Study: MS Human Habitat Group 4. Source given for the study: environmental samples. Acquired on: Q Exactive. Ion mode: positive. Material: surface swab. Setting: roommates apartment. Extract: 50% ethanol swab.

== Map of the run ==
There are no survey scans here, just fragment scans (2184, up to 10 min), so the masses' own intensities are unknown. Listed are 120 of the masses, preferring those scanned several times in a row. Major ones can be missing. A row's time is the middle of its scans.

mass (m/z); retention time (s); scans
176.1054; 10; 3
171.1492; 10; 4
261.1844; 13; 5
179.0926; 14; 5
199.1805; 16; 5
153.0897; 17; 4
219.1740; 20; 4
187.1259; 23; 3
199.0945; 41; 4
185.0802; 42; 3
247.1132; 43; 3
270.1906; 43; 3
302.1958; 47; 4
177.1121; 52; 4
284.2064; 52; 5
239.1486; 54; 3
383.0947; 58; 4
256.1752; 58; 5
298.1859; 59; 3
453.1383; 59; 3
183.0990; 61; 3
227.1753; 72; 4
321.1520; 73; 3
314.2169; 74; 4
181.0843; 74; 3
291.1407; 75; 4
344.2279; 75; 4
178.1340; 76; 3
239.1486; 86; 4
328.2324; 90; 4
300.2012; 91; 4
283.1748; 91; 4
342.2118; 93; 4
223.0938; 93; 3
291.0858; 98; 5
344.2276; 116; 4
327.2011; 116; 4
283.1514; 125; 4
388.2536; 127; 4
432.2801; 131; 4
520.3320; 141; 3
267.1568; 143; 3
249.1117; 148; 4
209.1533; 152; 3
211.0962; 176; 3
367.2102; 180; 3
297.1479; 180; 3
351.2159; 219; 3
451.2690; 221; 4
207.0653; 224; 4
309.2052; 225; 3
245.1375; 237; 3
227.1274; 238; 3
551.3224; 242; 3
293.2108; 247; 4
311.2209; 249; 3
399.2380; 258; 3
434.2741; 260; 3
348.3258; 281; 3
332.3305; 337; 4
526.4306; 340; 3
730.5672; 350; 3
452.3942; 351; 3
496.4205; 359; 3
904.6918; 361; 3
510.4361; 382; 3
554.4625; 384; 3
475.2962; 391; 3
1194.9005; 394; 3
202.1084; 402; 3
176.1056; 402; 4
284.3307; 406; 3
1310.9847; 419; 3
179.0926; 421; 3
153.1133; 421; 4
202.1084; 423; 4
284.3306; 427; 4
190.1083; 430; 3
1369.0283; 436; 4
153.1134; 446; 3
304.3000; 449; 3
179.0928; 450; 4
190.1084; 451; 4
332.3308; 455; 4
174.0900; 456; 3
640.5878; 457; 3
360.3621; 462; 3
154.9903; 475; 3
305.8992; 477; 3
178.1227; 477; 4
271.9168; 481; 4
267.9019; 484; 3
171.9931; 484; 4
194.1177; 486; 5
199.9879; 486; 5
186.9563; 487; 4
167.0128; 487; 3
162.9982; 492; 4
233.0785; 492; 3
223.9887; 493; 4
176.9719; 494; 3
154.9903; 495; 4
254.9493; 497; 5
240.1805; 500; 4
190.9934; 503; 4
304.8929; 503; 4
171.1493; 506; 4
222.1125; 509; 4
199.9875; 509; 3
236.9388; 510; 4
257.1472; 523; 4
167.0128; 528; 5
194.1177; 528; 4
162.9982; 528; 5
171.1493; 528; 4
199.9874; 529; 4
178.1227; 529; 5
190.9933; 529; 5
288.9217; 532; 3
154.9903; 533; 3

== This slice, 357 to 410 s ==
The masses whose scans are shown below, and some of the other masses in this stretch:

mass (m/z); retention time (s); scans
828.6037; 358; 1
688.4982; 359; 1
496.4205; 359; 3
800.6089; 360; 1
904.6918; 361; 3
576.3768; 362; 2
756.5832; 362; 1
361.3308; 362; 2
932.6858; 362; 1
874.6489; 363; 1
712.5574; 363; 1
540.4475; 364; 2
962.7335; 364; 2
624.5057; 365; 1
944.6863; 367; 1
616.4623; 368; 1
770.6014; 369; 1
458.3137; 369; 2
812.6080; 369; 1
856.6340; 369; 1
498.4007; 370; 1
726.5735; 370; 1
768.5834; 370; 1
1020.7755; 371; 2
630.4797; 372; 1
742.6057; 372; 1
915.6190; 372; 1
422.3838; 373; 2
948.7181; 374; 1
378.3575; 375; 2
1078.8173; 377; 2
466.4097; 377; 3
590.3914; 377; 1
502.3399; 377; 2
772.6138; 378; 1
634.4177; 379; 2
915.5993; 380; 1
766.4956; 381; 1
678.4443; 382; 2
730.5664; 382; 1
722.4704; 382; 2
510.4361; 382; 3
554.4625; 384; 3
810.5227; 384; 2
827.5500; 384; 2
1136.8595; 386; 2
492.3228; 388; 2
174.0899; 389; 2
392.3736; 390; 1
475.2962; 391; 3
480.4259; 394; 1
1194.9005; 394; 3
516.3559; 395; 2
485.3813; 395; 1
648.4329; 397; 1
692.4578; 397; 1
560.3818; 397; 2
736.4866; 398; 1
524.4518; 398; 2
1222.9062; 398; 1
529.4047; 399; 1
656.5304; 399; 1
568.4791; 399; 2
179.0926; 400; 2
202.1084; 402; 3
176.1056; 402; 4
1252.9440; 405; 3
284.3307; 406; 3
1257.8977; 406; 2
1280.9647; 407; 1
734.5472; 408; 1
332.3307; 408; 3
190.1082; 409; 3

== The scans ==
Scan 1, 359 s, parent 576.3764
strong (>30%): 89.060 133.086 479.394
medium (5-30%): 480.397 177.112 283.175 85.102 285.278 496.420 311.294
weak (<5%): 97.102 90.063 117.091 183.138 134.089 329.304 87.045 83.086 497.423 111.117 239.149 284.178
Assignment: Tentatively CCCCCCCCCCCCCCOCCOCCOCCOCCOCCOCCOS(=O)(=O)O or a related isomer (C26H54O10S, [M+NH4]+). Estimated probability 0.54. Likely class: Organic sulfuric acids and derivatives.
Annotated peaks: 85.102 C6H13+; 89.060 C4H9O2+; 97.102 C7H13+; 117.091 C6H13O2+; 177.112 C8H17O4+; 183.138 C11H19O2+; 283.175 C12H27O7+; 285.278 C18H37O2+; 311.294 C20H39O2+; 479.394 C26H55O7+

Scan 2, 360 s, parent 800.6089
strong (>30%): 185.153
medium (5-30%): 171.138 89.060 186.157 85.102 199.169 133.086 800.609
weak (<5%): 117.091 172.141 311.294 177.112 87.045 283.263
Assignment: Tentatively CCCCCCCCCCOCCOCCOCCOCCOCCOCCOCCOCCOCCOCCOCCOC(=O)CCCCCCCC or a related isomer (C41H82O13, [M+NH4]+). Estimated probability 0.60. Likely class: Fatty Acyls.
Annotated peaks: 85.102 C6H13+; 89.060 C4H9O2+; 117.091 C6H13O2+; 171.138 C10H19O2+; 185.153 C11H21O2+; 199.169 C12H23O2+; 800.609 C41H86NO13+ precursor

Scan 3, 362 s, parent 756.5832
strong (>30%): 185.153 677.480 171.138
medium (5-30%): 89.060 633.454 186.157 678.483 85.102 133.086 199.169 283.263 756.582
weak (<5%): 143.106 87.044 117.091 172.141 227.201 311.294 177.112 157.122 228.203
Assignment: Small ions: 89.060 C4H9O2+, 85.102 C6H13+. Often a marker: 89.060 (polyethylene glycol unit); isomers are possible. No formula scored well. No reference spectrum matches.

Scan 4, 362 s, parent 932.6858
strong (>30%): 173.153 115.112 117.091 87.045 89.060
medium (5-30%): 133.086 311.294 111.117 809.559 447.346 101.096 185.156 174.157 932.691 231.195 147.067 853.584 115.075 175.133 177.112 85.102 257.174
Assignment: Small ions: 117.091 C6H13O2+, 115.112 C7H15O+, 115.075 C6H11O2+, 111.117 C8H15+, 101.096 C6H13O+, 89.060 C4H9O2+, 87.045 C4H7O2+, 85.102 C6H13+. Often a marker: 89.060 (polyethylene glycol unit); isomers are possible. No formula scored well. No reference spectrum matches.

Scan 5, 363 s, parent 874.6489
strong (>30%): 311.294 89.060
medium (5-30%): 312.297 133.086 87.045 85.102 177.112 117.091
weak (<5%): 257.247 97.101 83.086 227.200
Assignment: Ion C44H92NO15+, likely [M+NH4]+ of C44H88O15; structure open. Estimated probability 0.87.
Candidates for C44H88O15 [M+NH4]+, with the chance of each: 0.22 CCCCCCCCCCCCCCCCCC(=O)OCCOCCOCCOCCOCCOCCOCCOCCOCCOCCOCCOCCOCCO (in silico); 0.78 something else
Annotated peaks: 85.102 C6H13+; 87.045 C4H7O2+; 89.060 C4H9O2+; 117.091 C6H13O2+; 177.112 C8H17O4+; 311.294 C20H39O2+

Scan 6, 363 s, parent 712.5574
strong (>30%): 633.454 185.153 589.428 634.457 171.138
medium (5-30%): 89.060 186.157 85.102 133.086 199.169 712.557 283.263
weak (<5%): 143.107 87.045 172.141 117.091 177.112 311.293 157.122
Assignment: Small ions: 89.060 C4H9O2+, 85.102 C6H13+. Often a marker: 89.060 (polyethylene glycol unit); isomers are possible. No formula scored well. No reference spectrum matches.

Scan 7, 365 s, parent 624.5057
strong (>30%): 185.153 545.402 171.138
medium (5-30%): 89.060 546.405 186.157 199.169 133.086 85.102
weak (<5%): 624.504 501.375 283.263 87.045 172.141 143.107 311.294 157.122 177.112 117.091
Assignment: [M+NH4]+ of C33H66O9; probably CCCCCCCCCCOCCOCCOCCOCCOCCOCCOCCOC(=O)CCCCCCCC or a near isomer. Estimated probability 0.72. Likely class: Fatty Acyls.
Annotated peaks: 85.102 C6H13+; 171.138 C10H19O2+; 185.153 C11H21O2+; 199.169 C12H23O2+; 283.263 C18H35O2+; 624.504 C33H70NO9+ precursor

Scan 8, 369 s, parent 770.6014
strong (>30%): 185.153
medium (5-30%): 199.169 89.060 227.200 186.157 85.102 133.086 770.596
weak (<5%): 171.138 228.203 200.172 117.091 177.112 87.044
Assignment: Small ions: 89.060 C4H9O2+, 85.102 C6H13+. Often a marker: 89.060 (polyethylene glycol unit); isomers are possible. No formula scored well. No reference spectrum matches.

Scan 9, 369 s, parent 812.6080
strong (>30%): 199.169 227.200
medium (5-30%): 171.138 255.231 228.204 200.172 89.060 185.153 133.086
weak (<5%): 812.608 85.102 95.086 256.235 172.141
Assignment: [M+NH4]+ of C42H82O13; probably CCCCCCCCCCCC(=O)OCCOCCOCCOCCOCCOCCOCCOCCOCCOCCOC(=O)CCCCCCCCC or a near isomer. Estimated probability 0.75. Likely class: Glycerolipids.
Annotated peaks: 89.060 C4H9O2+; 171.138 C10H19O2+; 185.153 C11H21O2+; 199.169 C12H23O2+; 227.200 C14H27O2+; 255.231 C16H31O2+; 812.608 C42H86NO13+ precursor

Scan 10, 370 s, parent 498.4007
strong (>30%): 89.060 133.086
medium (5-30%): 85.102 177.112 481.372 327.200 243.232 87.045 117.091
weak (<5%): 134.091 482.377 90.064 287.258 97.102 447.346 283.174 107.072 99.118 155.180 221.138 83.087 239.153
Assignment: Tentatively CCCCCCCCCCCOCCOCCOCCOCCOCCOCCOCCO or a related isomer (C25H52O8, [M+NH4]+). Estimated probability 0.56. Likely class: Organooxygen compounds.
Annotated peaks: 85.102 C6H13+; 87.045 C4H7O2+; 89.060 C4H9O2+; 117.091 C6H13O2+; 177.112 C8H17O4+; 243.232 C15H31O2+; 327.200 C14H31O8+; 481.372 C25H53O8+

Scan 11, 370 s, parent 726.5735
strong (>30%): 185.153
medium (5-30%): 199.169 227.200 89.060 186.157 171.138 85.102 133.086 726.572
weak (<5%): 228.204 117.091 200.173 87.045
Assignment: Tentatively CCCCCCCCCCCC(=O)OCCOCCOCCOCCOCCOCCOCCOCCOCCOCCCCCCCC or a related isomer (C38H76O11, [M+NH4]+). This scan alone may not settle the call. Estimated probability 0.65.
Annotated peaks: 85.102 C6H13+; 171.138 C10H19O2+; 185.153 C11H21O2+; 199.169 C12H23O2+; 227.200 C14H27O2+; 726.572 C38H80NO11+ precursor

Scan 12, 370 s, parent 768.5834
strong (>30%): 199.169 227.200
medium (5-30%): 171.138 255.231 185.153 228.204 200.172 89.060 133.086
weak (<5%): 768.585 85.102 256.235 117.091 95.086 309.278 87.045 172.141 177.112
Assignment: Ion C40H82NO12+, likely [M+NH4]+ of C40H78O12; structure open. Estimated probability 0.81.
Candidates for C40H78O12 [M+NH4]+, with the chance of each: 0.43 CCCCCCCCCCCC(=O)OCCOCCOCCOCCOCCOCCOCCOCCOCCOC(=O)CCCCCCCCC; 0.03 CCCCCCCCCCCCCC(=O)OCCOCCOCCOCCOCCOCCOCCOCCOCCOC(=O)CCCCCCC (in silico); 0.54 something else
Annotated peaks: 89.060 C4H9O2+; 171.138 C10H19O2+; 185.153 C11H21O2+; 199.169 C12H23O2+; 227.200 C14H27O2+; 255.231 C16H31O2+; 768.585 C40H82NO12+ precursor

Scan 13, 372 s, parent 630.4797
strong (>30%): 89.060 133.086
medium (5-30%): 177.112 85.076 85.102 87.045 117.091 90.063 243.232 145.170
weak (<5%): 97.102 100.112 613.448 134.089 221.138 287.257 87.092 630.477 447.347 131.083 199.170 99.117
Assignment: Tentatively CCCCCCCCCCCOCCOCCOCCOCCOCCOCCOCCOCCOCCOCCO or a related isomer (C31H64O11, [M+NH4]+). Estimated probability 0.56. Likely class: Organooxygen compounds.
Annotated peaks: 85.102 C6H13+; 87.045 C4H7O2+; 89.060 C4H9O2+; 97.102 C7H13+; 117.091 C6H13O2+; 177.112 C8H17O4+; 221.138 C10H21O5+; 243.232 C15H31O2+; 287.257 C17H35O3+; 630.477 C31H68NO11+ precursor

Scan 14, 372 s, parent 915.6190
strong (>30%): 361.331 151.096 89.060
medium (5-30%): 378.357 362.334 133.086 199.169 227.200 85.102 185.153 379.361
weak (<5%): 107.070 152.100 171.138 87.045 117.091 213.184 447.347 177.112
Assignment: Small ions: 89.060 C4H9O2+, 85.102 C6H13+. Often a marker: 89.060 (polyethylene glycol unit); isomers are possible. No formula scored well. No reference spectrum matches.

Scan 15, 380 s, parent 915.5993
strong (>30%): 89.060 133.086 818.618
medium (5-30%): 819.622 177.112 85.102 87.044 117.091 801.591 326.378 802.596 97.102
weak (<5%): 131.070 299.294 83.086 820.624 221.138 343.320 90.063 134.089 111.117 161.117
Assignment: Small ions: 117.091 C6H13O2+, 97.102 C7H13+, 89.060 C4H9O2+, 87.044 C4H7O2+, 85.102 C6H13+. Often a marker: 89.060 (polyethylene glycol unit); isomers are possible. No formula scored well. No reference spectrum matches.

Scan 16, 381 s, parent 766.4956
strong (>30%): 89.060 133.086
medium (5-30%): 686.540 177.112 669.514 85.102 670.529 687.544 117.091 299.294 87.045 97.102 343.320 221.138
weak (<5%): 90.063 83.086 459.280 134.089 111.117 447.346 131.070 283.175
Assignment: Losses from the precursor: SO3 to 686.540. Small ions: 117.091 C6H13O2+, 97.102 C7H13+, 89.060 C4H9O2+, 87.045 C4H7O2+, 85.102 C6H13+. Often a marker: 89.060 (polyethylene glycol unit); isomers are possible. No formula scored well. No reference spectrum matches.

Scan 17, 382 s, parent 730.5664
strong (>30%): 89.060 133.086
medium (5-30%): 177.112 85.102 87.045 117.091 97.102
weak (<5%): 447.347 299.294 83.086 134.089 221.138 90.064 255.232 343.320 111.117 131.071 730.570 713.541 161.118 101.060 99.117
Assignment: Tentatively CCCCCCCCCCCCCCCOCCOCCOCCOCCOCCOCCOCCOCCOCCOCCOCCO or a related isomer (C37H76O12, [M+NH4]+). Estimated probability 0.52.
Candidates for C37H76O12 [M+NH4]+, with the chance of each: 0.41 CCCCCCCCCCCCCCCOCCOCCOCCOCCOCCOCCOCCOCCOCCOCCOCCO; 0.59 something else
Annotated peaks: 83.086 C6H11+; 85.102 C6H13+; 87.045 C4H7O2+; 89.060 C4H9O2+; 97.102 C7H13+; 117.091 C6H13O2+; 177.112 C8H17O4+; 221.138 C10H21O5+; 299.294 C19H39O2+; 730.570 C37H80NO12+ precursor

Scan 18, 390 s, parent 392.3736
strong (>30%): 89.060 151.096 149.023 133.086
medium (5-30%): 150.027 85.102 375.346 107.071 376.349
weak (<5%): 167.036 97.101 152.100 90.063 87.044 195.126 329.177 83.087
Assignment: Ion C22H50NO4+, likely [M+NH4]+ of C22H46O4; structure open. Estimated probability 0.96.
Candidates for C22H46O4 [M+NH4]+, with the chance of each: 0.60 2-[2-(2-hexadecoxyethoxy)ethoxy]ethanol, CCCCCCCCCCCCCCCCOCCOCCOCCO; 0.40 something else
Annotated peaks: 85.102 C6H13+; 87.044 C4H7O2+; 97.101 C7H13+; 107.071 C4H11O3+; 151.096 C6H15O4+; 375.346 C22H47O4+

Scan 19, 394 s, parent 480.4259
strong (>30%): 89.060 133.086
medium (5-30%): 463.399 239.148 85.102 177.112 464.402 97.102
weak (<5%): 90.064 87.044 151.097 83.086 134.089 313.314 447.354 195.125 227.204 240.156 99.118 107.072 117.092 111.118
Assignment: Ion C26H58NO6+, likely [M+NH4]+ of C26H54O6; structure open. Estimated probability 0.96. Likely class: Organooxygen compounds.
Annotated peaks: 85.102 C6H13+; 87.044 C4H7O2+; 97.102 C7H13+; 151.097 C6H15O4+; 239.148 C10H23O6+; 463.399 C26H55O6+

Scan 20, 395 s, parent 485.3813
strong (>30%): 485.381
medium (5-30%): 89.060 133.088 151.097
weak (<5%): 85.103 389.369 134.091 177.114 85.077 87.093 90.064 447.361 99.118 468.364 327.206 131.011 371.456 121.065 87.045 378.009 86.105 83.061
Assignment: Appears at about the same time as scan 19, and together they fit one molecule, C26H54O6, as [M+NH4]+ there and [M+Na]+ here. The ion is then C26H54NaO6+.
Annotated peaks: 87.045 C4H7O2+; 121.065 C8H9O+; 151.097 C6H15O4+; 485.381 C26H54NaO6+ precursor

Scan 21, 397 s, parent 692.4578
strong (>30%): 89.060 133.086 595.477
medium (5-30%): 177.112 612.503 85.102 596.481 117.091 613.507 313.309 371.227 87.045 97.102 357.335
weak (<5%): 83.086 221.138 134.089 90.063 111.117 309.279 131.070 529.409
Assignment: Best ion formula, uncertain: C35H66NO12+. This spectrum alone may not be enough to confirm it. Estimated probability 0.53.
Candidates for C35H62O12 [M+NH4]+, with the chance of each: 0.08 CCCCCCCCc1ccc(OCCOCCOCCOCCOCCOCCOCCOCCOCCOCCC(=O)O)cc1; 0.03 CCCCCCCCc1ccc(OCCOCCOCCOCCOCCOCCOCCOCCOCCOCC(=O)OC)cc1; 0.89 something else
Annotated peaks: 83.086 C6H11+; 85.102 C6H13+; 87.045 C4H7O2+; 89.060 C4H9O2+; 97.102 C7H13+; 117.091 C6H13O2+; 177.112 C8H17O4+; 221.138 C10H21O5+; 313.309 C20H41O2+; 357.335 C22H45O3+; 371.227 C16H35O9+

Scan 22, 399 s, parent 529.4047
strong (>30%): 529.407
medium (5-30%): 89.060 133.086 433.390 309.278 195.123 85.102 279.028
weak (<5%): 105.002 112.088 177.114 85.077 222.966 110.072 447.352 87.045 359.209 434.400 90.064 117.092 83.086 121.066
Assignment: Ion C28H58NaO7+, likely [M+Na]+ of C28H58O7; structure open. This ion alone may not settle the call. Estimated probability 0.80.
Annotated peaks: 85.102 C6H13+; 195.123 C8H19O5+; 309.278 C18H38NaO2+; 433.390 C25H53O5+; 529.407 C28H58NaO7+ precursor

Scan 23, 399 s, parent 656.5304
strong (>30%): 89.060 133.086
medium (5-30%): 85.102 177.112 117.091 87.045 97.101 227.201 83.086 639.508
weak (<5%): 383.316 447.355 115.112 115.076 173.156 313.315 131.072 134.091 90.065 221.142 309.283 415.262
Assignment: Ion formula C34H74NO10+; adduct and structure open. Estimated probability 1.00. Likely class: Organooxygen compounds.
Annotated peaks: 83.086 C6H11+; 85.102 C6H13+; 87.045 C4H7O2+; 97.101 C7H13+; 115.076 C6H11O2+; 115.112 C7H15O+; 117.091 C6H13O2+; 227.201 C14H27O2+

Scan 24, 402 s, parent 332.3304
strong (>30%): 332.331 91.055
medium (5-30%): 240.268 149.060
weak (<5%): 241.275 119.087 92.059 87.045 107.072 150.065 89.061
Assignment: Ion formula C23H42N+; adduct and structure open. Estimated probability 1.00. Likely class: Benzene and substituted derivatives.
Annotated peaks: 91.055 C7H7+; 240.268 C16H34N+; 332.331 C23H42N+ precursor

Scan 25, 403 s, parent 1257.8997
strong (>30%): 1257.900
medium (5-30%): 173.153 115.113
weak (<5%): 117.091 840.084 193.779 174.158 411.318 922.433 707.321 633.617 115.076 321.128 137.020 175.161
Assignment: Small ions: 117.091 C6H13O2+, 115.076 C6H11O2+. No formula scored well. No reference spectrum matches.

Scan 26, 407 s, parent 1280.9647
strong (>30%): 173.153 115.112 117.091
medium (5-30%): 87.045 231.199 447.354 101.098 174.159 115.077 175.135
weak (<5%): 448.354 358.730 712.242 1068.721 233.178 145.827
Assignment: Small ions: 117.091 C6H13O2+, 115.112 C7H15O+. No formula scored well. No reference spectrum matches.

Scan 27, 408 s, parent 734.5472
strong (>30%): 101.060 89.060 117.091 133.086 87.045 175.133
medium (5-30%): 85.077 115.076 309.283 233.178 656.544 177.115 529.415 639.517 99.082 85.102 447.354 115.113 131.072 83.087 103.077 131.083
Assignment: Small ions: 117.091 C6H13O2+, 115.076 C6H11O2+, 101.060 C5H9O2+, 89.060 C4H9O2+, 87.045 C4H7O2+, 85.077 C4H9N2+. Often a marker: 89.060 (polyethylene glycol unit); isomers are possible. No formula scored well. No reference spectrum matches.

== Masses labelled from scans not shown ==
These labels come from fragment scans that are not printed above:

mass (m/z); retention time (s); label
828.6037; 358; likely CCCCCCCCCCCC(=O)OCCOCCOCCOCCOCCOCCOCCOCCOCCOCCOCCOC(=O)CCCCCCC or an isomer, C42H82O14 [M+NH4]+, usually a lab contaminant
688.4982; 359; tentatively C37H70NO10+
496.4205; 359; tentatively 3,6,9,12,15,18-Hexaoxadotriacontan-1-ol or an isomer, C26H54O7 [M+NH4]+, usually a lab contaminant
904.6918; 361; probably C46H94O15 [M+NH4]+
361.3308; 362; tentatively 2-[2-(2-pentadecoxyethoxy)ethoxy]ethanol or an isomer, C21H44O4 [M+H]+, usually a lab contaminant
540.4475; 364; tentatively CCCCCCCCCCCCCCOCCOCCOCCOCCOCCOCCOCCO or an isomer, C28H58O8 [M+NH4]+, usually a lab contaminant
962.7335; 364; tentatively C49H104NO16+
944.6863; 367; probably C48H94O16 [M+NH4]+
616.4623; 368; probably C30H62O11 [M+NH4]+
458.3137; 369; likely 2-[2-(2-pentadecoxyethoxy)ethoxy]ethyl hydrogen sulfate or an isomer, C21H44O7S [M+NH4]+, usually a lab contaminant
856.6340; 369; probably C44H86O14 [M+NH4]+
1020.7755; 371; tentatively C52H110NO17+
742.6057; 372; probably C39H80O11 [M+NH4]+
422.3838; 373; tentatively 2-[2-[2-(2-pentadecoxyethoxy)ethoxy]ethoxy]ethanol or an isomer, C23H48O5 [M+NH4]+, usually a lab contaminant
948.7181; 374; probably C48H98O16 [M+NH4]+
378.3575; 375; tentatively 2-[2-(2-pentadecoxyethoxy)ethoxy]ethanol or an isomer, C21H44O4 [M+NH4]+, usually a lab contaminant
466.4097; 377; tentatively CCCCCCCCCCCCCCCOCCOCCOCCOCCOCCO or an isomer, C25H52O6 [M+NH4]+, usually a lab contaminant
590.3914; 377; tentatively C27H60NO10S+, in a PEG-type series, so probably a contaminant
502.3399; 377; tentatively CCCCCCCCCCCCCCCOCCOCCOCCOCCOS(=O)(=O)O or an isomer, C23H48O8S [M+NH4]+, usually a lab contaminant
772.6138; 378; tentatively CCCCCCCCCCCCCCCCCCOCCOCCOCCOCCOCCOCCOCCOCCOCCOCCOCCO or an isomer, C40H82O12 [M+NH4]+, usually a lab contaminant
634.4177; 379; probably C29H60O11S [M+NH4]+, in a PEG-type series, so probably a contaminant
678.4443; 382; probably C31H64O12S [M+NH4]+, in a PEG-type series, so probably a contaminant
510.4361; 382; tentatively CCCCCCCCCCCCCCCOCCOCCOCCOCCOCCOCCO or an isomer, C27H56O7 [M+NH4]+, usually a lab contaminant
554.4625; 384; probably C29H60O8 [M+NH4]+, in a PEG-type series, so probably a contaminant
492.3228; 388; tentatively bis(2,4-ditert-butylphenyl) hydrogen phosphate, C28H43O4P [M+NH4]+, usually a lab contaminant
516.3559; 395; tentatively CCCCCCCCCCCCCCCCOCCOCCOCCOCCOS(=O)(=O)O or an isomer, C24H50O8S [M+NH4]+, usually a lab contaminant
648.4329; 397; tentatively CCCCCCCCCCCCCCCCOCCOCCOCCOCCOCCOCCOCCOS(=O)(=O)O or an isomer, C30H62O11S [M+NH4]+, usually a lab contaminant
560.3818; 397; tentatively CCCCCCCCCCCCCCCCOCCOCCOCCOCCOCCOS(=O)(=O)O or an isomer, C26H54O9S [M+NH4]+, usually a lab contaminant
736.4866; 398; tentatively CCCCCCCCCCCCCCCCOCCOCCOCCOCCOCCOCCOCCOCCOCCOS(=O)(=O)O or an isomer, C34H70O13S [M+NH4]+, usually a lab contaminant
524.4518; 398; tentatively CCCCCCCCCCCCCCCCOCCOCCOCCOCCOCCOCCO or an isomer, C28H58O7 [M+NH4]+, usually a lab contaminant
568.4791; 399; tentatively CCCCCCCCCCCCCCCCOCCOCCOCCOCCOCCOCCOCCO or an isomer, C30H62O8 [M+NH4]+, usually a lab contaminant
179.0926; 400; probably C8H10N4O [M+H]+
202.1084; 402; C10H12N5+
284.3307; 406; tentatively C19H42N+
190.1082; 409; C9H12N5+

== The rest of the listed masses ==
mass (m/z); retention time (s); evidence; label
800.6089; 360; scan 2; tentatively CCCCCCCCCCOCCOCCOCCOCCOCCOCCOCCOCCOCCOCCOCCOC(=O)CCCCCCCC or an isomer, C41H82O13 [M+NH4]+, usually a lab contaminant
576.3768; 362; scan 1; tentatively CCCCCCCCCCCCCCOCCOCCOCCOCCOCCOCCOS(=O)(=O)O or an isomer, C26H54O10S [M+NH4]+, usually a lab contaminant
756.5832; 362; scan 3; unassigned
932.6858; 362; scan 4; unassigned
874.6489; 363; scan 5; probably C44H88O15 [M+NH4]+
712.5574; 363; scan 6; unassigned
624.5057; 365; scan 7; likely CCCCCCCCCCOCCOCCOCCOCCOCCOCCOCCOC(=O)CCCCCCCC or an isomer, C33H66O9 [M+NH4]+, usually a lab contaminant
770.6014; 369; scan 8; unassigned
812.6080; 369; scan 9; likely CCCCCCCCCCCC(=O)OCCOCCOCCOCCOCCOCCOCCOCCOCCOCCOC(=O)CCCCCCCCC or an isomer, C42H82O13 [M+NH4]+, usually a lab contaminant
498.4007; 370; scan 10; tentatively CCCCCCCCCCCOCCOCCOCCOCCOCCOCCOCCO or an isomer, C25H52O8 [M+NH4]+, usually a lab contaminant
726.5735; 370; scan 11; tentatively CCCCCCCCCCCC(=O)OCCOCCOCCOCCOCCOCCOCCOCCOCCOCCCCCCCC or an isomer, C38H76O11 [M+NH4]+, usually a lab contaminant
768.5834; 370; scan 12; probably C40H78O12 [M+NH4]+
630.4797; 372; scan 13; tentatively CCCCCCCCCCCOCCOCCOCCOCCOCCOCCOCCOCCOCCOCCO or an isomer, C31H64O11 [M+NH4]+, usually a lab contaminant
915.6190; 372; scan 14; unassigned
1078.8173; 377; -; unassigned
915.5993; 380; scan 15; unassigned
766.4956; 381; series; likely a PEG-type polymer or detergent, in a series with steps of C2H4O
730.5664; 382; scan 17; tentatively CCCCCCCCCCCCCCCOCCOCCOCCOCCOCCOCCOCCOCCOCCOCCOCCO or an isomer, C37H76O12 [M+NH4]+, usually a lab contaminant
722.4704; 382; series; likely a PEG-type polymer or detergent, in a series with steps of C2H4O
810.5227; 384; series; likely a PEG-type polymer or detergent, in a series with steps of C2H4O
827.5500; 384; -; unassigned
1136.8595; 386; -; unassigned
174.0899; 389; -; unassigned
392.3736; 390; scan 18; probably C22H46O4 [M+NH4]+, in a PEG-type series, so probably a contaminant
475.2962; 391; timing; probably [M+H]+ of the molecule that gives 492.3228 (C28H43O4P), usually a lab contaminant
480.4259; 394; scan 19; probably C26H54O6 [M+NH4]+, in a PEG-type series, so probably a contaminant
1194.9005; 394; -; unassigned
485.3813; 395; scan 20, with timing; probably [M+Na]+ of the molecule that gives 480.4259 (C26H54O6), in a PEG-type series, so probably a contaminant
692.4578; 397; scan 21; tentatively C35H66NO12+
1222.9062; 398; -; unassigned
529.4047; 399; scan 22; probably C28H58O7 [M+Na]+
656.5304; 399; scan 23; C34H74NO10+
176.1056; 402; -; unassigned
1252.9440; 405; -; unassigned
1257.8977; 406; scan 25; unassigned
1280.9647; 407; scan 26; unassigned
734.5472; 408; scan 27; unassigned
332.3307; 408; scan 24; C23H42N+

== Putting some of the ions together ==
- At 388 s, 2 masses probably come from one molecule, tentatively bis(2,4-ditert-butylphenyl) hydrogen phosphate (C28H43O4P), usually a lab contaminant: 492.3228 [M+NH4]+ and 475.2962 [M+H]+.
- At 394 s, 2 masses probably come from one molecule, C26H54O6, in a PEG-type series, so probably a contaminant: 480.4259 [M+NH4]+ and 485.3813 [M+Na]+.